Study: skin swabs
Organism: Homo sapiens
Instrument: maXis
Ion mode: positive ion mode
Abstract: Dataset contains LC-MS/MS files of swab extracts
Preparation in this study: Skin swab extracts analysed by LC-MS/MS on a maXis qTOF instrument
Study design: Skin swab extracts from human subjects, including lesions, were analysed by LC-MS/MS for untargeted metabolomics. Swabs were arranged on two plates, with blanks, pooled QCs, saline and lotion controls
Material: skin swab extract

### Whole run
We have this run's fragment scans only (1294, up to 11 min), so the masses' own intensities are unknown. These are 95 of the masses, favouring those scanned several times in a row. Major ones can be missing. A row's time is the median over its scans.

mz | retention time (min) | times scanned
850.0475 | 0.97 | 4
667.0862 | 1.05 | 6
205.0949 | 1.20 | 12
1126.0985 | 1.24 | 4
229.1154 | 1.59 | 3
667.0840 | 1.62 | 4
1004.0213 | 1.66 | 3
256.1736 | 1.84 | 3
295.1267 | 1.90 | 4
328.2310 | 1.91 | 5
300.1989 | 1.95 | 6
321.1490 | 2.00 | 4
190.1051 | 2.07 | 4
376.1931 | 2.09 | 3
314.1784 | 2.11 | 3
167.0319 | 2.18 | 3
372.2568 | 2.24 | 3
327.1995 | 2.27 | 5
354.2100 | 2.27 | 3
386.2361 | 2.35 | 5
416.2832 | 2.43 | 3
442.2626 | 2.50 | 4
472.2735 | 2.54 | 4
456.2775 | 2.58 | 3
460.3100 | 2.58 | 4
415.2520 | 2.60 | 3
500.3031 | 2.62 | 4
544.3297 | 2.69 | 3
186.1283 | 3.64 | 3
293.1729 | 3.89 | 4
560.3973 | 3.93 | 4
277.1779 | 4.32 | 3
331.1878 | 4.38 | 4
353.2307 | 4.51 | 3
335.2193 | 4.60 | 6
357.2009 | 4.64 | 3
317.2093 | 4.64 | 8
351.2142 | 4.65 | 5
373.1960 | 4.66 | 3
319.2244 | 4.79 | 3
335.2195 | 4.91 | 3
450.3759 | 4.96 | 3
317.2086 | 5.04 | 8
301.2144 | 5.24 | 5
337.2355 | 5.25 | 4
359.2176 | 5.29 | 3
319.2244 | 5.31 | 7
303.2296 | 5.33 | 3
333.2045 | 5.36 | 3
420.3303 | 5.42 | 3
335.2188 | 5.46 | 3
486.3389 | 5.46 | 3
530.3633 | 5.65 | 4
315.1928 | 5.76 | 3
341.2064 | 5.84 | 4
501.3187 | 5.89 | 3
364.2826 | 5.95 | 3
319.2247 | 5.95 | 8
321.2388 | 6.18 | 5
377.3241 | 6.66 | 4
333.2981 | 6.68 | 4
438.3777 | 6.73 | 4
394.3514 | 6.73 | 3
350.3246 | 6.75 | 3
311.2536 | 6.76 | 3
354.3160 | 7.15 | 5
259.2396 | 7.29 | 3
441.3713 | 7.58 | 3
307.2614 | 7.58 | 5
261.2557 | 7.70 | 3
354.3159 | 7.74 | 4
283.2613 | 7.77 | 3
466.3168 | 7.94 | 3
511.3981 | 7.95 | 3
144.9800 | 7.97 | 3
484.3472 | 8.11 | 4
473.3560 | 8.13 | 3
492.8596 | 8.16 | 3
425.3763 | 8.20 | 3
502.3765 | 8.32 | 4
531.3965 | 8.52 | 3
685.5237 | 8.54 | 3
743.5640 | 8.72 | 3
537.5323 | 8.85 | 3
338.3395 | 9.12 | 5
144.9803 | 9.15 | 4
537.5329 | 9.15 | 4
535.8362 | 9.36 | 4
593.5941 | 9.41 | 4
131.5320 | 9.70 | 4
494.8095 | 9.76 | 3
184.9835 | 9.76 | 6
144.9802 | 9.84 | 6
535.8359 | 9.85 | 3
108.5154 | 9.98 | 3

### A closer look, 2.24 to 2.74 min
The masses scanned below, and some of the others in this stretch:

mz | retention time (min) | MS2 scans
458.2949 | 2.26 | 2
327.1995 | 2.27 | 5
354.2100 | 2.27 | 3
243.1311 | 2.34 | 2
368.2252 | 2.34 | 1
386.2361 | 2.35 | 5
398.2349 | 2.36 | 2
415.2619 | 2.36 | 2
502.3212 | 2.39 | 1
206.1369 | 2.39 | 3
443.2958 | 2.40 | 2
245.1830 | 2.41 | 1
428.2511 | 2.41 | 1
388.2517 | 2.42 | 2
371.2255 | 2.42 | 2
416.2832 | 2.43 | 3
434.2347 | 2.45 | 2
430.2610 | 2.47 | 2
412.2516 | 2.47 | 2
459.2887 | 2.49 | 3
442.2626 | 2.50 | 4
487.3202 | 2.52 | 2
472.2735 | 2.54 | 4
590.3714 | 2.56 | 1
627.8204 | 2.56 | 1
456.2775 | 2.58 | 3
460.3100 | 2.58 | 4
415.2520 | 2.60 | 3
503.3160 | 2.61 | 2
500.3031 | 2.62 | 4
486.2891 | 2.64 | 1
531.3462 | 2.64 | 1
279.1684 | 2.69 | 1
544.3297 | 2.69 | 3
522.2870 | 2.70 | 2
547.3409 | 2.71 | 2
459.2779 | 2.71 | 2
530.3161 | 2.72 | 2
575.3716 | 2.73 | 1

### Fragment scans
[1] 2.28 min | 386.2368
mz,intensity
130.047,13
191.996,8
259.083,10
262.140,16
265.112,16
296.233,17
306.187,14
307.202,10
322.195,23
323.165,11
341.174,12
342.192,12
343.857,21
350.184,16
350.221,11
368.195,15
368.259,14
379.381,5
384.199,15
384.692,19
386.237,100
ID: Best ion formula, uncertain: C20H33N3NaO3+. This scan alone may not settle the call.

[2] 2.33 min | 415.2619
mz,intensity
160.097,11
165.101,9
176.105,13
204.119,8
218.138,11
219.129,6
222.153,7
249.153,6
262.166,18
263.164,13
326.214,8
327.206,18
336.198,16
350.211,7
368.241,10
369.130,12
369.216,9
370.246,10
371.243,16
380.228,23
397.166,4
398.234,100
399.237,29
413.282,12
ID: Best ion formula, uncertain: C17H39N2O9+. This ion alone may not settle the call. Estimated probability 0.82.
Peak formulas, by exact mass: 160.097 C7H14NO3+ | 165.101 C9H13N2O+ | 176.105 C11H14NO+ | 218.138 C10H20NO4+ | 326.214 C14H32NO7+ | 336.198 C15H30NO7+ | 369.216 C16H33O9+ | 370.246 C16H36NO8+ | 380.228 C17H34NO8+ | 398.234 C17H36NO9+

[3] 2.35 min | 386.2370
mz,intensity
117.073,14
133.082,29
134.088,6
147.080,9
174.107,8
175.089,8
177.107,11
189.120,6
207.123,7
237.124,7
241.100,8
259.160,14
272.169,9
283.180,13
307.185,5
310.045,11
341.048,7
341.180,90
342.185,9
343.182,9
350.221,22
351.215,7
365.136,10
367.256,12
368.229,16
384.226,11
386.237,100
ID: Best ion formula, uncertain: C20H33N3NaO3+. This scan alone may not settle the call. Estimated probability 0.67.
Peak formulas, by exact mass: 147.080 C10H11O+ | 341.180 C18H26N2NaO3+ | 368.229 C20H31N3NaO2+ | 386.237 C20H33N3NaO3+ (precursor)

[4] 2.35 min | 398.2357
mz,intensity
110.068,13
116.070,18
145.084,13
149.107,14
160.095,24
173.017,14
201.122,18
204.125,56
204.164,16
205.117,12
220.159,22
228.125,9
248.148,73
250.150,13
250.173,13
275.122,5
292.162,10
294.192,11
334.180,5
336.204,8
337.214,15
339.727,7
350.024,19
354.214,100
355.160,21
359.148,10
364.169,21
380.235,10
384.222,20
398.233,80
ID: Best ion formula, uncertain: C17H36NO9+. This scan alone may not settle the call.

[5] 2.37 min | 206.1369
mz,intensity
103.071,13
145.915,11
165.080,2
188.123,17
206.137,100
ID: Ion formula C9H20NO4+; adduct and structure open. This scan alone may not settle the call.

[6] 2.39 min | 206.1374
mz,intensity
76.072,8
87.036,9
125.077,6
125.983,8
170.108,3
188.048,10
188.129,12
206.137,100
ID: [M+H]+ of C9H19NO4; best candidate, uncertain: Dexpanthenol, CC(C)(CO)C(O)C(=O)NCCCO.

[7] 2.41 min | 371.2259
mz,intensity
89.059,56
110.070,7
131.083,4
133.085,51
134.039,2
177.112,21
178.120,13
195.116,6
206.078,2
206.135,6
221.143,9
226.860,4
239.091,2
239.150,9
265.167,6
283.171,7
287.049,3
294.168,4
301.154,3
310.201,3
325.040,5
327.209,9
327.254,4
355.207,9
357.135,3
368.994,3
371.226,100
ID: Likely Octaethylene glycol, OCCOCCOCCOCCOCCOCCOCCOCCO (C16H34O9, [M+H]+). Estimated probability 0.83. Class: Organooxygen compounds.
Chance of each structure for C16H34O9 [M+H]+: Octaethylene glycol, OCCOCCOCCOCCOCCOCCOCCOCCO 0.83 | not listed 0.17
Peak formulas, by exact mass: 89.059 C4H9O2+ (piece *CCOCCO) | 133.085 C6H13O3+ (piece *CCOCCOCCO) | 177.112 C8H17O4+ (piece *CCOCCOCCOCCO) | 195.116 C15H15+ | 239.150 C10H23O6+ (piece *OCCOCCOCCOCCOCCO) | 265.167 C12H25O6+ (piece *CCOCCOCCOCCOCCOCCO) | 371.226 C16H35O9+ (precursor)

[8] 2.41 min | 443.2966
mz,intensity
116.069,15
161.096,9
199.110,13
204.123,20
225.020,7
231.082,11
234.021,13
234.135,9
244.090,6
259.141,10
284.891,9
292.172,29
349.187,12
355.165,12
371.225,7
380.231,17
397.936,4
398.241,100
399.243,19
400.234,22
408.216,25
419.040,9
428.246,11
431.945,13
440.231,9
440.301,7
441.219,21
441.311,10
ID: Losses from the precursor: C2H7N to 398.241. Low-mass fragments fit 116.069 C5H10NO2+. No formula scored well. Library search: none.

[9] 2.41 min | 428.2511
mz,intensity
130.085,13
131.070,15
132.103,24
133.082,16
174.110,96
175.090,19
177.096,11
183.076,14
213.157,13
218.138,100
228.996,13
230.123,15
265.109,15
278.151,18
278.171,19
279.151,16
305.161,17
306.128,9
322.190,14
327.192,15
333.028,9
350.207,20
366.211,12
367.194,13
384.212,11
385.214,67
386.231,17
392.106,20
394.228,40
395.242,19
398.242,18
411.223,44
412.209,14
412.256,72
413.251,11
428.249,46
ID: Losses from the precursor: NH3 to 411.223, CH2O to 398.242, C6H6 to 350.207. No formula scored well. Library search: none.

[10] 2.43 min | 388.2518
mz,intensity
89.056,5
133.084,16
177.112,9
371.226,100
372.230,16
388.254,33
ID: Elutes with scan 7, and the two masses fit one molecule, C16H34O9, as [M+H]+ there and [M+NH4]+ here. Likely Octaethylene glycol, OCCOCCOCCOCCOCCOCCOCCOCCO (C16H34O9, [M+NH4]+). Estimated probability 0.89.
Chance of each structure for C16H34O9 [M+NH4]+: Octaethylene glycol, OCCOCCOCCOCCOCCOCCOCCOCCO 0.89 | not listed 0.11
Peak formulas, by exact mass: 177.112 C8H17O4+ (piece *CCOCCOCCOCCO) | 371.226 C16H35O9+ | 388.254 C16H38NO9+ (precursor)

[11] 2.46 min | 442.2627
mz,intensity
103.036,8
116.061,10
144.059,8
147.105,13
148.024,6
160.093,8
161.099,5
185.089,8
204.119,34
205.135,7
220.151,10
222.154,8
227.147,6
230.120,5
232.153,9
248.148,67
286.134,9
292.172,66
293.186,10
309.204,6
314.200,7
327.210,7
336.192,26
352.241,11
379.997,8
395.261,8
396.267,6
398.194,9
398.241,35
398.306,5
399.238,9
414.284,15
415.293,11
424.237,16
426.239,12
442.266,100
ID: Best ion formula, uncertain: C19H40NO10+. This scan alone may not settle the call.

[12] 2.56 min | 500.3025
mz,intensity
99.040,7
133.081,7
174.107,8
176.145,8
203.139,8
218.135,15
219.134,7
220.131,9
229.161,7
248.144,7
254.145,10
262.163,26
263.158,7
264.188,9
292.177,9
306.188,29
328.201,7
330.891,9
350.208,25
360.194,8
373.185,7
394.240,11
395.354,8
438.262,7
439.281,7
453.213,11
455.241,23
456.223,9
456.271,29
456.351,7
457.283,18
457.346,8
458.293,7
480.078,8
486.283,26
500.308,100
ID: Best ion formula, uncertain: C22H46NO11+. This ion alone may not settle the call.

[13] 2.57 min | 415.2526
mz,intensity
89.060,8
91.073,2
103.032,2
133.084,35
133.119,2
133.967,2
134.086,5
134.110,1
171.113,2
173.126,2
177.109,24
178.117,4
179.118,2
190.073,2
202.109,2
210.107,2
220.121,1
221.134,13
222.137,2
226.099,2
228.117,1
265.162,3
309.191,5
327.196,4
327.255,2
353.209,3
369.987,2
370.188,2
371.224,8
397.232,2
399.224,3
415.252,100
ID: Ion formula C18H39O10+; adduct and structure open. This scan alone may not settle the call.

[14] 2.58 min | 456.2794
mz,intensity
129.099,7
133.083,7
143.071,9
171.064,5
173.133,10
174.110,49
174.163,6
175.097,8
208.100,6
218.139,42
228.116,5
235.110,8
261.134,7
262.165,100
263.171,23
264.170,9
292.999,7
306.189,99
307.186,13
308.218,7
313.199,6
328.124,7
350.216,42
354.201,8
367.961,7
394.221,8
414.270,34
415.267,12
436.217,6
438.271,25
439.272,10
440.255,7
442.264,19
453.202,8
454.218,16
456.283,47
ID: Best ion formula, uncertain: C20H42NO10+. This ion alone may not settle the call. Estimated probability 0.81.
Peak formulas, by exact mass: 143.071 C7H11O3+ | 171.064 C8H11O4+ | 173.133 C13H17+ | 175.097 C8H15O4+ | 218.139 C10H20NO4+ | 235.110 C17H15O+ | 262.165 C12H24NO5+ | 306.189 C14H28NO6+ | 307.186 C18H27O4+ | 313.199 C17H29O5+ | 328.124 C11H22NO10+ | 350.216 C16H32NO7+ | 414.270 C18H40NO9+ | 438.271 C20H40NO9+ | 442.264 C19H40NO10+ | 456.283 C20H42NO10+ (precursor)

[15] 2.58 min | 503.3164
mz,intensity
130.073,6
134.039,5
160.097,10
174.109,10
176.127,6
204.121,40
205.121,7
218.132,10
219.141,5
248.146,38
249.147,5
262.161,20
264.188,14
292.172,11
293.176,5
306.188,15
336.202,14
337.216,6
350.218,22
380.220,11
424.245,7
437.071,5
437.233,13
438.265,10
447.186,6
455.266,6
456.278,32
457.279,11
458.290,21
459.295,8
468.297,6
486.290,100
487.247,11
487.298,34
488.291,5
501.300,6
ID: Losses from the precursor: NH3 to 486.290. Candidate ion formulas, none certain: C27H43N4O5+ 0.10. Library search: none.

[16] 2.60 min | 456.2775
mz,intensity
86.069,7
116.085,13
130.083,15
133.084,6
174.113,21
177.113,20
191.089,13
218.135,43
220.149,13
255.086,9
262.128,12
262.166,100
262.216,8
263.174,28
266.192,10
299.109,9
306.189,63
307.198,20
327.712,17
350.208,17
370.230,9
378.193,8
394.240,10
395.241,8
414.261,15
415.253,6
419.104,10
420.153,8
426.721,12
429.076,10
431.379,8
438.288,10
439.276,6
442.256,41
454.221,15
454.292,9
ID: Best ion formula, uncertain: C20H42NO10+. This ion alone may not settle the call. Estimated probability 0.74.
Peak formulas, by exact mass: 133.084 C6H13O3+ | 174.113 C8H16NO3+ | 177.113 C8H17O4+ | 262.166 C12H24NO5+ | 262.216 C17H28NO+ | 306.189 C14H28NO6+ | 394.240 C18H36NO8+ | 415.253 C18H39O10+

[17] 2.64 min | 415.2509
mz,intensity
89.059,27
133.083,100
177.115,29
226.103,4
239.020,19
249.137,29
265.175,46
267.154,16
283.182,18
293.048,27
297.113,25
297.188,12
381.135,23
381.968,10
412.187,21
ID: Best ion formula, uncertain: C18H39O10+. Much of the strong signal is not assigned to this ion.

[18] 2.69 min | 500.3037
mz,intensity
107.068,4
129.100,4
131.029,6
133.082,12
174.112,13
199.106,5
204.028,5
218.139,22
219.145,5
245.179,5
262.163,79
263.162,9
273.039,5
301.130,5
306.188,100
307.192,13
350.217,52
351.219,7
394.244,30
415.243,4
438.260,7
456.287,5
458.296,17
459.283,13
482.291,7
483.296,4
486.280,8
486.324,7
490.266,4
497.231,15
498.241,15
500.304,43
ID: Best ion formula, uncertain: C22H46NO11+. This ion alone may not settle the call. Estimated probability 0.83.
Peak formulas, by exact mass: 174.112 C8H16NO3+ | 204.028 C10H6NO4+ | 218.139 C10H20NO4+ | 262.163 C12H24NO5+ | 263.162 C16H23O3+ | 306.188 C14H28NO6+ | 350.217 C16H32NO7+ | 394.244 C18H36NO8+ | 458.296 C20H44NO10+ | 459.283 C20H43O11+ | 482.291 C22H44NO10+ | 500.304 C22H46NO11+ (precursor)

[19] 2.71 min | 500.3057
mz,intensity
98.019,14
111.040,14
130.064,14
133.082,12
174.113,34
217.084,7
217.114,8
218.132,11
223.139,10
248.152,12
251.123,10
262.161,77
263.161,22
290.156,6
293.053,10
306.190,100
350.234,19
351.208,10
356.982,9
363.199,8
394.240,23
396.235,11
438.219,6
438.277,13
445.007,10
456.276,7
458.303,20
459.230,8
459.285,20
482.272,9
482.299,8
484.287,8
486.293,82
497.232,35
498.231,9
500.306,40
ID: Best ion formula, uncertain: C22H46NO11+. This ion alone may not settle the call. Estimated probability 0.86.
Peak formulas, by exact mass: 130.064 C9H8N+ | 174.113 C8H16NO3+ | 217.084 C13H13O3+ | 262.161 C19H20N+ | 263.161 C16H23O3+ | 306.190 C14H28NO6+ | 350.234 C20H32NO4+ | 394.240 C18H36NO8+ | 396.235 C21H34NO6+ | 456.276 C20H42NO10+ | 482.299 C22H44NO10+ | 486.293 C21H44NO11+ | 500.306 C22H46NO11+ (precursor)

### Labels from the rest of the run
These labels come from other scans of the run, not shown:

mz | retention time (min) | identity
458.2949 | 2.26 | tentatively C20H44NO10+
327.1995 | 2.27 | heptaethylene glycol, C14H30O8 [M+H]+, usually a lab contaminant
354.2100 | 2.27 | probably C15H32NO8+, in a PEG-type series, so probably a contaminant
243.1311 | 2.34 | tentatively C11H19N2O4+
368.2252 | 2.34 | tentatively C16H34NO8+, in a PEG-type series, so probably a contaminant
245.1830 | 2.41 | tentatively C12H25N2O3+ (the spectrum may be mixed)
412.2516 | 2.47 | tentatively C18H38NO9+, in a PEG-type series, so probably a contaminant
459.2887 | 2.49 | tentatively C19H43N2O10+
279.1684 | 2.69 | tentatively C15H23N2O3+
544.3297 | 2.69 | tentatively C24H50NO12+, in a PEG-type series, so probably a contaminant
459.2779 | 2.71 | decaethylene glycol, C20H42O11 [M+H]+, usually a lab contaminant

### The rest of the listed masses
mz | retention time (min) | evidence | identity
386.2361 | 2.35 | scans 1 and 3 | tentatively C20H33N3NaO3+
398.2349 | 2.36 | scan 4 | tentatively C17H36NO9+, in a PEG-type series, so probably a contaminant
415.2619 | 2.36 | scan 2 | tentatively C17H39N2O9+
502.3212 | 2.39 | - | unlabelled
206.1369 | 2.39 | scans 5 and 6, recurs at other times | tentatively Dexpanthenol, C9H19NO4 [M+H]+ (perhaps background, or a peak's tail)
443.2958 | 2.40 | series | likely a PEG-type polymer or detergent, one of a series 44.026 Da apart in neutral mass
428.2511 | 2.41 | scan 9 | unlabelled
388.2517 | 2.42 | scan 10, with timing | probably [M+NH4]+ of the molecule that gives 371.2255 (likely Octaethylene glycol), usually a lab contaminant
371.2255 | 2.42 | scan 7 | likely Octaethylene glycol, C16H34O9 [M+H]+, usually a lab contaminant
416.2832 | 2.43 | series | likely a PEG-type polymer or detergent, one of a series 44.026 Da apart in neutral mass
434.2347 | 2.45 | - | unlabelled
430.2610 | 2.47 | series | likely a PEG-type polymer or detergent, one of a series 44.026 Da apart in neutral mass
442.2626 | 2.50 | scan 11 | tentatively C19H40NO10+, in a PEG-type series, so probably a contaminant
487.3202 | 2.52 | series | likely a PEG-type polymer or detergent, one of a series 44.026 Da apart in neutral mass
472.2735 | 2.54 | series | likely a PEG-type polymer or detergent, one of a series 44.026 Da apart in neutral mass
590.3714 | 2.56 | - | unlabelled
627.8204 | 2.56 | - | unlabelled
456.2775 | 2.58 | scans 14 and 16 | tentatively C20H42NO10+, in a PEG-type series, so probably a contaminant
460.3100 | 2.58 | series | likely a PEG-type polymer or detergent, one of a series 44.026 Da apart in neutral mass
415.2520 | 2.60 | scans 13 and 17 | probably C18H39O10+, in a PEG-type series, so probably a contaminant
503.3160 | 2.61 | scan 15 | unlabelled
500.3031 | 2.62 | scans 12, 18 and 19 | tentatively C22H46NO11+, in a PEG-type series, so probably a contaminant
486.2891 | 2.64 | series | likely a PEG-type polymer or detergent, one of a series 44.026 Da apart in neutral mass
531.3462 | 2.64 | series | likely a PEG-type polymer or detergent, one of a series 44.026 Da apart in neutral mass
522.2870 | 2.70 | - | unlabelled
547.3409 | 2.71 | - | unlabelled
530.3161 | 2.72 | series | likely a PEG-type polymer or detergent, one of a series 44.026 Da apart in neutral mass
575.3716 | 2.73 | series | likely a PEG-type polymer or detergent, one of a series 44.026 Da apart in neutral mass

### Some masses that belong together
- At 2.42 min, 2 masses probably come from one molecule, likely Octaethylene glycol (C16H34O9), usually a lab contaminant: 371.2255 [M+H]+ and 388.2517 [M+NH4]+.